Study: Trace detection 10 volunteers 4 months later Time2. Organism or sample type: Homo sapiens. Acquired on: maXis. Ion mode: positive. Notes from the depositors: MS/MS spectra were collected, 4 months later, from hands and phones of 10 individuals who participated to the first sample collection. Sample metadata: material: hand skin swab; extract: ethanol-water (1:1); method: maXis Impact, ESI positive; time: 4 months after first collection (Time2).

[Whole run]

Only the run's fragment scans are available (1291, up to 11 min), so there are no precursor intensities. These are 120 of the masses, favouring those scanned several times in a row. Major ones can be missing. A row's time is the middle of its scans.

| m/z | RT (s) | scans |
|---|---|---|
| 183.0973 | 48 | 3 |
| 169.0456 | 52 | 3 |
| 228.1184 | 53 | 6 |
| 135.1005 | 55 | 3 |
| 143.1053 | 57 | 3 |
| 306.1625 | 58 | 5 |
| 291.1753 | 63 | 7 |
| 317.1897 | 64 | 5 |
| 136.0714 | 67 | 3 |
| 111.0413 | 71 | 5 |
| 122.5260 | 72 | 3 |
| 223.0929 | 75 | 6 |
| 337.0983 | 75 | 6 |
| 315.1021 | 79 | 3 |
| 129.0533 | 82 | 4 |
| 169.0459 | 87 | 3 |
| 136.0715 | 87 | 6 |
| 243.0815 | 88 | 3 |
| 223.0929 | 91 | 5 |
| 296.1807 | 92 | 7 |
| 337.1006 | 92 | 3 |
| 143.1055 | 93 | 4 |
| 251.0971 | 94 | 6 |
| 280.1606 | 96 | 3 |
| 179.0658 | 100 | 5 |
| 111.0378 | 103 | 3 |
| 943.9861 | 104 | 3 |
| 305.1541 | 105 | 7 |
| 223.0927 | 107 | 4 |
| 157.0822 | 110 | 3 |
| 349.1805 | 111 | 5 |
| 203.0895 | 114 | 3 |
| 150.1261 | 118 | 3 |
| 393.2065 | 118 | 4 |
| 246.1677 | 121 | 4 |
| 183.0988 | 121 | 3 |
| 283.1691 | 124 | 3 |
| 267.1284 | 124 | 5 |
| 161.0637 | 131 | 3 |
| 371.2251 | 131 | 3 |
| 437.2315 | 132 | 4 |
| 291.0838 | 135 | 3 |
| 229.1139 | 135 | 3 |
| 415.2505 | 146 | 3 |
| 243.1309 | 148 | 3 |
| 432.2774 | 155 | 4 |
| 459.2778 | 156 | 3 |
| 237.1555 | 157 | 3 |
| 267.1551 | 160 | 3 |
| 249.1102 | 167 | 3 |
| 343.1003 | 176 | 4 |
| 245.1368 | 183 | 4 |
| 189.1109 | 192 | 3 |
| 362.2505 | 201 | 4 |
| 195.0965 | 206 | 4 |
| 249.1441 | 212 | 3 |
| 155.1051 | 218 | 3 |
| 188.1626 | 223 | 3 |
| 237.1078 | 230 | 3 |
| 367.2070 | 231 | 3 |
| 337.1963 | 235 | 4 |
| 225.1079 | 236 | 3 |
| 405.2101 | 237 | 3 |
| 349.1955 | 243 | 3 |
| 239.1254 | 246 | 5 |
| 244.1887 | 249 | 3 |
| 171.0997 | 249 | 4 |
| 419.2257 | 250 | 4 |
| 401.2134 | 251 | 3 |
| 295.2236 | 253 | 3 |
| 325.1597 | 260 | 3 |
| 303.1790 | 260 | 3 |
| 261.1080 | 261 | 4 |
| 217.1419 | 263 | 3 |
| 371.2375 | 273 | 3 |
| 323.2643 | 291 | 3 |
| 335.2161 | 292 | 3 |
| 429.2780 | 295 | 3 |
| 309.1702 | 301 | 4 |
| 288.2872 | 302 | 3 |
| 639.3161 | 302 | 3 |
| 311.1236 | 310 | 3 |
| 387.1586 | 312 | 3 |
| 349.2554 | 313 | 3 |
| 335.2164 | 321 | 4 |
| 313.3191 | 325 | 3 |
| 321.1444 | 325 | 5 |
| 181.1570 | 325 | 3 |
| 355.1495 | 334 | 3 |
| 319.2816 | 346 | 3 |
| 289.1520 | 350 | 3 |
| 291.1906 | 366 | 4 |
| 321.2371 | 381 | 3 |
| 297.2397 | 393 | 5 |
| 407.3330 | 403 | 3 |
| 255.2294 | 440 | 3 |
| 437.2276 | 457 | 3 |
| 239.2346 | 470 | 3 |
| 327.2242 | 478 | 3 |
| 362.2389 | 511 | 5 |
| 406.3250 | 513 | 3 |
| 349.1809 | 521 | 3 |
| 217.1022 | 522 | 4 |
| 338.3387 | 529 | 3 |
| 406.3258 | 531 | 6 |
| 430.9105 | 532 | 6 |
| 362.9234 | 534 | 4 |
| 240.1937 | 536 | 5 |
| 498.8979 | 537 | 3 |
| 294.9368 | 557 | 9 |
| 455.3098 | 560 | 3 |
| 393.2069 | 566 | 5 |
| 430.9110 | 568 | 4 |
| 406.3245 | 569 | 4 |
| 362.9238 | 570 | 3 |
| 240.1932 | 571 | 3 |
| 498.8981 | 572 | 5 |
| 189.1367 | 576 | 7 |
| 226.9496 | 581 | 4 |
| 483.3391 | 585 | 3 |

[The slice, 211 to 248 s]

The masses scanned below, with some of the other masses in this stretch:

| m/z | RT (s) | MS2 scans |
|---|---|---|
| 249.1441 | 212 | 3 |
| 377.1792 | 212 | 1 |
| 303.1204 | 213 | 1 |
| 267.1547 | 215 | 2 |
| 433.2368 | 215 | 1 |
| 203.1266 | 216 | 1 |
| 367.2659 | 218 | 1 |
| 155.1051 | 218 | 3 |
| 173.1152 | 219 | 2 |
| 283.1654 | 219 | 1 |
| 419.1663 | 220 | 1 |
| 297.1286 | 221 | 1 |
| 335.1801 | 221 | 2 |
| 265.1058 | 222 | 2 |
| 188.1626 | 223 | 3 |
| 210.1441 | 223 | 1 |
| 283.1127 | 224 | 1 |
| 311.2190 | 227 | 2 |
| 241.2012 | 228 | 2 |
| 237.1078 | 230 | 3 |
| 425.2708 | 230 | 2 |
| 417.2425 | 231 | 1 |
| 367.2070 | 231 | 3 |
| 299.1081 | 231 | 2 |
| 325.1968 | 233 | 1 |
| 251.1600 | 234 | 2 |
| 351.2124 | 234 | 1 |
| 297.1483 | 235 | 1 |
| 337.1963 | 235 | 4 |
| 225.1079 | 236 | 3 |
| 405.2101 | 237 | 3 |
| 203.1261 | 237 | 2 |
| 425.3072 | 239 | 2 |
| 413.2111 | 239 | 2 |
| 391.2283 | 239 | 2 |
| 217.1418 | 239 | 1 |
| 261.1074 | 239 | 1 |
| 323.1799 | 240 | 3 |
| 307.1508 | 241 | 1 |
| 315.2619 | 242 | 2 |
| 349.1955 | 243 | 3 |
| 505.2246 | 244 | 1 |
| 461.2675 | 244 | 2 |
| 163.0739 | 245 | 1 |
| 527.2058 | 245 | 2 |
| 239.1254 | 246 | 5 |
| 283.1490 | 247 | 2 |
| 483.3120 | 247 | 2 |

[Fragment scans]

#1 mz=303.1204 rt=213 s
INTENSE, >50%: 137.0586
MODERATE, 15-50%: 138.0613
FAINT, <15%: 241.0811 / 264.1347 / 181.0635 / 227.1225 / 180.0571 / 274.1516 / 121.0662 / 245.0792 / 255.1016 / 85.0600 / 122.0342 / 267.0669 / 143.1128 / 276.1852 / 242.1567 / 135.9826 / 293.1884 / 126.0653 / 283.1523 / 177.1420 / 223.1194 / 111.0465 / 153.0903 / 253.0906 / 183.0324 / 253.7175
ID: Ion formula probably C17H19O5+. A better scan would help confirm this. Confidence 0.73.
Peaks:
- 121.0662: C8H9O+
- 137.0586: C8H9O2+
- 153.0903: C9H13O2+
- 181.0635: C13H9O+
- 245.0792: C14H13O4+ loss of C3H6O
- 255.1016: C16H15O3+ loss of CH4O2

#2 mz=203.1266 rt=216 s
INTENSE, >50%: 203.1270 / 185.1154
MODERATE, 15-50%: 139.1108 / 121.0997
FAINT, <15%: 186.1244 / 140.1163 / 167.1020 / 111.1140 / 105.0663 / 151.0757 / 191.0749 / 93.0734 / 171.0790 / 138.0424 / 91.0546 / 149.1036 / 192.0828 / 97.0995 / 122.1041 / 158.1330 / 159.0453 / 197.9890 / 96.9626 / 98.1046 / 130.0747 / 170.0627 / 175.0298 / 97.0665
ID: Ion formula C10H19O4+; adduct and structure open. A better scan would help confirm this. Confidence 0.96.
Peaks:
- 91.0546: C7H7+
- 97.0665: C6H9O+
- 97.0995: C7H13+
- 121.0997: C9H13+
- 139.1108: C9H15O+ loss of CH2O2 + H2O
- 151.0757: C9H11O2+
- 185.1154: C10H17O3+ loss of H2O
- 203.1270: C10H19O4+ precursor

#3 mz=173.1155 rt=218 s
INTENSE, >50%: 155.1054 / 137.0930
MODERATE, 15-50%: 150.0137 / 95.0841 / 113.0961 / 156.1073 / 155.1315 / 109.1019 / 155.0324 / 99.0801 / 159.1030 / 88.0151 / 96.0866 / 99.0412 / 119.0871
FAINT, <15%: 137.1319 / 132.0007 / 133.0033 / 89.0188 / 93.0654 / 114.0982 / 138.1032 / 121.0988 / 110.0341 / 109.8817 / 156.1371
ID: C9H17O3+; most likely C9H16O3 as [M+H]+. No structure assigned.

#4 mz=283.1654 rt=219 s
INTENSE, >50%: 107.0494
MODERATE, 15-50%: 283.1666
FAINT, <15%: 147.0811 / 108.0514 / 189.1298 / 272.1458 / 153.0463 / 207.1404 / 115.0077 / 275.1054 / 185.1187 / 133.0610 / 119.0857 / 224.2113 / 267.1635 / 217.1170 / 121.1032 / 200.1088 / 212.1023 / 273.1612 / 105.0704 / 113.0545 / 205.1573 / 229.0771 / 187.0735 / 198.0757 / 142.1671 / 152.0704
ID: Ion formula probably C19H23O2+. A better scan would help confirm this. Confidence 0.74.
Peaks:
- 105.0704: C8H9+
- 107.0494: C7H7O+
- 119.0857: C9H11+
- 147.0811: C10H11O+
- 187.0735: C12H11O2+ loss of C7H12
- 283.1666: C19H23O2+ precursor

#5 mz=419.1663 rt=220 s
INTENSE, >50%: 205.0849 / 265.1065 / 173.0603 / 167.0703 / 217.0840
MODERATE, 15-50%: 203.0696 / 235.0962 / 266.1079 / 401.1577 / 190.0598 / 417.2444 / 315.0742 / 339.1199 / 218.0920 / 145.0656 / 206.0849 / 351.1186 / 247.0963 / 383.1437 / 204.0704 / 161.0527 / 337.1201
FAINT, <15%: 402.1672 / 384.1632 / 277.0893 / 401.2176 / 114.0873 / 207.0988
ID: Likely syringaresinol, COc1cc(C2OCC3C(c4cc(OC)c(O)c(OC)c4)OCC23)cc(OC)c1O or a close isomer (C22H26O8, [M+H]+). Confidence 0.89.
Peaks:
- 145.0656: C10H9O+
- 167.0703: C9H11O3+
- 173.0603: C11H9O2+
- 203.0696: C12H11O3+
- 205.0849: C12H13O3+
- 207.0988: C12H15O3+
- 217.0840: C13H13O3+
- 235.0962: C13H15O4+
- 247.0963: C14H15O4+
- 265.1065: C14H17O5+
- 277.0893: C11H17O8+
- 339.1199: C20H19O5+
- 351.1186: C21H19O5+
- 401.1577: C22H25O7+ loss of H2O
Chance of each structure for C22H26O8 [M+H]+:
- syringaresinol, COc1cc(C2OCC3C(c4cc(OC)c(O)c(OC)c4)OCC23)cc(OC)c1O, p=0.35
- other, p=0.65

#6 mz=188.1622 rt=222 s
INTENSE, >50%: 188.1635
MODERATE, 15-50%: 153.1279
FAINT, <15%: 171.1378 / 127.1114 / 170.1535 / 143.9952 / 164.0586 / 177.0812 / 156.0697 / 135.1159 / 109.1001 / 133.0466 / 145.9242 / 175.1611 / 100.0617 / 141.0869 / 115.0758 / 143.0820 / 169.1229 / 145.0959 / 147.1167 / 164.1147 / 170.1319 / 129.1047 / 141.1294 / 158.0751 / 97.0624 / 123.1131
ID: Ion formula probably C10H22NO2+. A better scan would help confirm this.

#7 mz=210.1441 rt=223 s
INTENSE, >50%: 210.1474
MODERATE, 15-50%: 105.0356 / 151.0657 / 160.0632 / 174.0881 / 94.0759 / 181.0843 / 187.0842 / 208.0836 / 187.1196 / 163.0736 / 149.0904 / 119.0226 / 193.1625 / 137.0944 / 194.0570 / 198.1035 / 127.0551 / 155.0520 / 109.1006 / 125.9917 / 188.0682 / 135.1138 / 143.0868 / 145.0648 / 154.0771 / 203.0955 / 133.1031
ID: Ion formula probably C10H21NNaO2+. Another ion of the same compound would help confirm this. Some main peaks are unassigned, so the spectrum may be mixed.

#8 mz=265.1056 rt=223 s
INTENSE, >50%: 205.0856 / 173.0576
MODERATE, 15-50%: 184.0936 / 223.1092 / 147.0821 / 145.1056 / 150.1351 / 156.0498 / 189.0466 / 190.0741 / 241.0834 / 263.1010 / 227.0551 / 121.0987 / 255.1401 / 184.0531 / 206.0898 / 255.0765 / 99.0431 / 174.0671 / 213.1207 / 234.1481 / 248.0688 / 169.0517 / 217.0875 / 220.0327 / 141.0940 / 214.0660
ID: Ion formula C14H17O5+; adduct and structure open. A better scan would help confirm this. Some main peaks are unassigned, so the spectrum may be mixed.

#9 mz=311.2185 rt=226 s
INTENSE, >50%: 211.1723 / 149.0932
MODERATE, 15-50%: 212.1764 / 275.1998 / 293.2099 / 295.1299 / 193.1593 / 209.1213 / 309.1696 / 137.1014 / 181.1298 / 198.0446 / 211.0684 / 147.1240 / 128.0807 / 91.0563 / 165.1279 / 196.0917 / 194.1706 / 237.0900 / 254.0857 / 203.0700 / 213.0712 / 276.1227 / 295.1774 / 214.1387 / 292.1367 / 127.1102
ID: Ion formula probably C18H31O4+. A better scan would help confirm this. Some main peaks are unassigned, so the spectrum may be mixed.

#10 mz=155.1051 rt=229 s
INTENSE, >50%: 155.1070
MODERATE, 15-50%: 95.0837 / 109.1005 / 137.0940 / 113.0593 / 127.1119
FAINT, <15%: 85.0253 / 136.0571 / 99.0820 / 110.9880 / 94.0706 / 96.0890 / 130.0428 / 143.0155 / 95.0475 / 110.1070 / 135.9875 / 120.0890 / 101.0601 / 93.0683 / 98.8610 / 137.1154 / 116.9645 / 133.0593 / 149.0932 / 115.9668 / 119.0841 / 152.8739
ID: Appears at about the same time as scan 3, and together they fit one molecule, C9H16O3, as [M+H]+ there and [M+H-H2O]+ here. The ion is then C9H15O2+.
Peaks:
- 93.0683: C7H9+ loss of C2H6O2
- 95.0475: C6H7O+ loss of C3H8O
- 95.0837: C7H11+ loss of C2H4O2
- 99.0820: C6H11O+ loss of C3H4O
- 101.0601: C5H9O2+ loss of C4H6
- 109.1005: C8H13+ loss of CH2O2
- 113.0593: C6H9O2+ loss of C3H6
- 119.0841: C9H11+ loss of 2 H2O
- 127.1119: C8H15O+ loss of CO
- 137.0940: C9H13O+ loss of H2O
- 155.1070: C9H15O2+ precursor
Chance of each structure for C9H14O2 [M+H]+:
- Octahydrocoumarin, trans-(-)-, O=C1CCC2CCCCC2O1, p=0.27
- 5-pent-1-enyloxolan-2-one, CCCC=CC1CCC(=O)O1, p=0.15
- 5-(3-methylbut-1-enyl)oxolan-2-one, CC(C)C=CC1CCC(=O)O1, p=0.04
- other, p=0.54

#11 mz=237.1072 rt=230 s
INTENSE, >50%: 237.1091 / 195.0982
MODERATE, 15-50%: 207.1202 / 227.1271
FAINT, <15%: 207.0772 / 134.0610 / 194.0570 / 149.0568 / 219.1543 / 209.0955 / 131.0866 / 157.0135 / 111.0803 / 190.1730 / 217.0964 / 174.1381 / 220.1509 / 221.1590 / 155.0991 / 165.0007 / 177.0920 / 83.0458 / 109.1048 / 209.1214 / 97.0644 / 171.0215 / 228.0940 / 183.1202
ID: Ion formula probably C11H18NaO4+. Another ion of the same compound would help confirm this.

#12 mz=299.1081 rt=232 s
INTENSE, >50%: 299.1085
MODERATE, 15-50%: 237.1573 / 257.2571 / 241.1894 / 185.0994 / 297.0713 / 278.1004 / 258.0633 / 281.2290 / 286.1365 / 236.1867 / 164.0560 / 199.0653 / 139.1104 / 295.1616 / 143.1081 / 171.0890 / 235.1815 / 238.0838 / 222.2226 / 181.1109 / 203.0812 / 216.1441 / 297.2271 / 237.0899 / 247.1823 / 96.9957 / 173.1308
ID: Ion formula probably C12H20NaO7+. Another ion of the same compound would help confirm this. Some main peaks are unassigned, so the spectrum may be mixed.

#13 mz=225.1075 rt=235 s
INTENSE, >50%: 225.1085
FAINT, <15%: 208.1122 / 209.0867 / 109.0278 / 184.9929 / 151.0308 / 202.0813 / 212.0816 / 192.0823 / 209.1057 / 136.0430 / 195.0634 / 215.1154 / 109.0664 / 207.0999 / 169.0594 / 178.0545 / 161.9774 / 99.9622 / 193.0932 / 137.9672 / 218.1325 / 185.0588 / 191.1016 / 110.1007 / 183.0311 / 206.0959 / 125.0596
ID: Ion formula probably C10H18NaO4+. Another ion of the same compound would help confirm this.

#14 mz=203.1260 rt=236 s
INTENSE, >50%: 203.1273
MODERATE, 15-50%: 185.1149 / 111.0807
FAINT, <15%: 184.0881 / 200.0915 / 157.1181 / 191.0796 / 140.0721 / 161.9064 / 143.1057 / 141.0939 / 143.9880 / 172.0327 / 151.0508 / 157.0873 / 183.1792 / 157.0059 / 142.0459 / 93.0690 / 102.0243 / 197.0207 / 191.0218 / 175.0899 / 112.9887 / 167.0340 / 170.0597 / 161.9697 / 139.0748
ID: Ion formula probably C10H19O4+. A better scan would help confirm this.

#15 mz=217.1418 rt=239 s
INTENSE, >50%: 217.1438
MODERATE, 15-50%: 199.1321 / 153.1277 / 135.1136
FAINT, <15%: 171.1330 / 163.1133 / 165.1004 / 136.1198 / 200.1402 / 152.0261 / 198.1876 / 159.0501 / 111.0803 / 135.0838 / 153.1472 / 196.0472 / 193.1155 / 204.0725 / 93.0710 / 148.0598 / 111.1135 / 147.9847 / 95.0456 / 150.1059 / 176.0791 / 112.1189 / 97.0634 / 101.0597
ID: Ion formula probably C11H21O4+.

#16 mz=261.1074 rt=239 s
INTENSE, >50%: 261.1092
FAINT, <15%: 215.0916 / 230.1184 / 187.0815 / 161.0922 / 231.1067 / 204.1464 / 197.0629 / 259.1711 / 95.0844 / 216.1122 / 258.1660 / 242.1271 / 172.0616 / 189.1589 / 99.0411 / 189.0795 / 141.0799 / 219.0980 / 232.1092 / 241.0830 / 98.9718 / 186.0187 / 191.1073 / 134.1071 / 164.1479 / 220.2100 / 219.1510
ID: Ion formula probably C13H18NaO4+. Another ion of the same compound would help confirm this.

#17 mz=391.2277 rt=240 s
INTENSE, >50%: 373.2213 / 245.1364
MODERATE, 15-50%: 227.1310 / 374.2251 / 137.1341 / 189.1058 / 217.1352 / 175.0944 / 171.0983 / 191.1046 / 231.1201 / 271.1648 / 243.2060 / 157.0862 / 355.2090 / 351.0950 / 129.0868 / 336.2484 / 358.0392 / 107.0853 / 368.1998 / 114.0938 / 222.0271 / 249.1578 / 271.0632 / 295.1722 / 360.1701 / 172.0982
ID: Tentatively Lubiprostone, CCCCC(F)(F)C1(O)CCC2C(CC(=O)C2CCCCCCC(=O)O)O1 (C20H32F2O5, [M+H]+). Confidence 0.58.
Peaks:
- 137.1341: C10H17+
- 157.0862: C8H13O3+
- 171.0983: C10H13F2+
- 189.1058: C13H14F+
- 191.1046: C12H15O2+
- 227.1310: C9H20FO5+
- 355.2090: C20H29F2O3+ loss of 2 H2O
- 373.2213: C20H31F2O4+ loss of H2O
Chance of each structure for C20H32F2O5 [M+H]+:
- Lubiprostone, CCCCC(F)(F)C1(O)CCC2C(CC(=O)C2CCCCCCC(=O)O)O1, p=0.58
- other, p=0.42

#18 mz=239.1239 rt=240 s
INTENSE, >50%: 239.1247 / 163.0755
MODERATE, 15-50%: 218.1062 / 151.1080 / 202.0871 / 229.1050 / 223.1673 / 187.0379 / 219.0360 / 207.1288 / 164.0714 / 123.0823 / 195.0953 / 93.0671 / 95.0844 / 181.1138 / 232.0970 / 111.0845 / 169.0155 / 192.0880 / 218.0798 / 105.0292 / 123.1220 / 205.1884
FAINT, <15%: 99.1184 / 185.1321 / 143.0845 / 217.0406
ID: Ion formula probably C11H20NaO4+. Another ion of the same compound would help confirm this. Some main peaks are unassigned, so the spectrum may be mixed.

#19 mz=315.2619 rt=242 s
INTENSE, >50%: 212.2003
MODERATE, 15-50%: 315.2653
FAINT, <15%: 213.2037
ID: Tentatively 2-[3-(decanoylamino)propyl-dimethylazaniumyl]acetate, CCCCCCCCCC(=O)NCCC[N+](C)(C)CC(=O)[O-] (C17H34N2O3, [M+H]+). Confidence 0.54.
Peaks:
- 212.2003: C13H26NO+
- 315.2653: C17H35N2O3+ precursor
Chance of each structure for C17H34N2O3 [M+H]+:
- 2-[3-(decanoylamino)propyl-dimethylazaniumyl]acetate, CCCCCCCCCC(=O)NCCC[N+](C)(C)CC(=O)[O-], p=0.54
- other, p=0.46

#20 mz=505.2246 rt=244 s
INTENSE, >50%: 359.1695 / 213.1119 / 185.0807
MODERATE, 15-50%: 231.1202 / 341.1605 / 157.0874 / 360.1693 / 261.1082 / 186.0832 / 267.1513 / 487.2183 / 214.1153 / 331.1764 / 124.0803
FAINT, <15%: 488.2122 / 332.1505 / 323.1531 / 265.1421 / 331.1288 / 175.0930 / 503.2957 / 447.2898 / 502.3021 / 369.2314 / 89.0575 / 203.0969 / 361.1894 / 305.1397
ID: Ion formula probably C23H37O12+.
Peaks:
- 157.0874: C8H13O3+
- 185.0807: C9H13O4+
- 213.1119: C11H17O4+
- 231.1202: C11H19O5+
- 265.1421: C15H21O4+
- 331.1764: C16H27O7+
- 341.1605: C17H25O7+
- 359.1695: C17H27O8+
- 361.1894: C17H29O8+
- 487.2183: C23H35O11+ loss of H2O

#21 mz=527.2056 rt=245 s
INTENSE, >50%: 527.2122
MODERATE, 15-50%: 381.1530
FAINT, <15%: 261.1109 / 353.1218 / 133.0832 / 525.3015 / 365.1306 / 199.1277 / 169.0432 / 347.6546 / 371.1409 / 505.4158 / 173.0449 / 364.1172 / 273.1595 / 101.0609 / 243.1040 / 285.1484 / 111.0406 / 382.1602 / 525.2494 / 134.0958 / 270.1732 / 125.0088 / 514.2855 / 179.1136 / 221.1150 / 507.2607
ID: Ion formula C23H36NaO12+; adduct and structure open. Another ion of the same compound would help confirm this.

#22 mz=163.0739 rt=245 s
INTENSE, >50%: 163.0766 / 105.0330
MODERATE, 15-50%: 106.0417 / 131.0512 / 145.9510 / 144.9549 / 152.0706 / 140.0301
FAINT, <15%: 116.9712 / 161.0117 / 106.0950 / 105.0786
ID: Ion formula probably C10H11O2+. A better scan would help confirm this.

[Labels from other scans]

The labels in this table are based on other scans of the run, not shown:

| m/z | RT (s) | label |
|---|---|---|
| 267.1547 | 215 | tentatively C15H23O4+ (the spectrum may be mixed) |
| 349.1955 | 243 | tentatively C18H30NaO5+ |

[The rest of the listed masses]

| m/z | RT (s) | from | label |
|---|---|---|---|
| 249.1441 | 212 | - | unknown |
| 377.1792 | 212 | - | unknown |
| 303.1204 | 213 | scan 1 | tentatively C17H19O5+ |
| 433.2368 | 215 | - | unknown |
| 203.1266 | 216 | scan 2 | probably C10H19O4+ |
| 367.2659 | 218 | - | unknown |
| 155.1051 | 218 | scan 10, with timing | probably [M+H-H2O]+ of the molecule that gives 173.1152 (C9H16O3) |
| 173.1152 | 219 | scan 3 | probably C9H16O3 [M+H]+ |
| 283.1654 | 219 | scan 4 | tentatively C19H23O2+ |
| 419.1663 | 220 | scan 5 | likely syringaresinol or an isomer, C22H26O8 [M+H]+ |
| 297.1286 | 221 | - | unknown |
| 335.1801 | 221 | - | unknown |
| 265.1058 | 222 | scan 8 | probably C14H17O5+ (the spectrum may be mixed) |
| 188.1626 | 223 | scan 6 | tentatively C10H22NO2+ |
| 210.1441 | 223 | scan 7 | tentatively C10H21NNaO2+ (the spectrum may be mixed) |
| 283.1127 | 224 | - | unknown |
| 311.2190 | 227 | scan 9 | tentatively C18H31O4+ (the spectrum may be mixed) |
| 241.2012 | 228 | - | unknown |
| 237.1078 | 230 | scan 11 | tentatively C11H18NaO4+ |
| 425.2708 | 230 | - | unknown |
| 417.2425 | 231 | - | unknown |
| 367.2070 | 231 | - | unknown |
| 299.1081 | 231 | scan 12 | tentatively C12H20NaO7+ (the spectrum may be mixed) |
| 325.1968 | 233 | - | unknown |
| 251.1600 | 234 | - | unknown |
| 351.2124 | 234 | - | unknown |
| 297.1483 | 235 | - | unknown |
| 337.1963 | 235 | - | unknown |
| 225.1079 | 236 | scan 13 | tentatively C10H18NaO4+ |
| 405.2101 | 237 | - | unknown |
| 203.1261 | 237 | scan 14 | tentatively C10H19O4+ |
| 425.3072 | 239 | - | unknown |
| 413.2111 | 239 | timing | probably [M+Na]+ of the molecule that gives 391.2283 (tentatively Lubiprostone) |
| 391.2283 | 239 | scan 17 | tentatively Lubiprostone, C20H32F2O5 [M+H]+ |
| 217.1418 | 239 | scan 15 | tentatively C11H21O4+ |
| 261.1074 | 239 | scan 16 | tentatively C13H18NaO4+ |
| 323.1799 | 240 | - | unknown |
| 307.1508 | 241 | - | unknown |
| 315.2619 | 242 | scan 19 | tentatively 2-[3-(decanoylamino)propyl-dimethylazaniumyl]acetate, C17H34N2O3 [M+H]+, usually a lab contaminant |
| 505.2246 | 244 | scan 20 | tentatively C23H37O12+ |
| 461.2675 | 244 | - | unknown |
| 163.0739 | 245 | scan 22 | tentatively C10H11O2+ |
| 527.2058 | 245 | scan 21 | probably C23H36NaO12+ |
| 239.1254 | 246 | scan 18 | tentatively C11H20NaO4+ (the spectrum may be mixed) |
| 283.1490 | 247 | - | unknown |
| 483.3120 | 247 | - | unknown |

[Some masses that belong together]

- At 219 s, 2 masses probably come from one molecule, C9H16O3: 173.1152 [M+H]+ and 155.1051 [M+H-H2O]+.
- At 239 s, 2 masses probably come from one molecule, tentatively Lubiprostone (C20H32F2O5): 391.2283 [M+H]+ and 413.2111 [M+Na]+.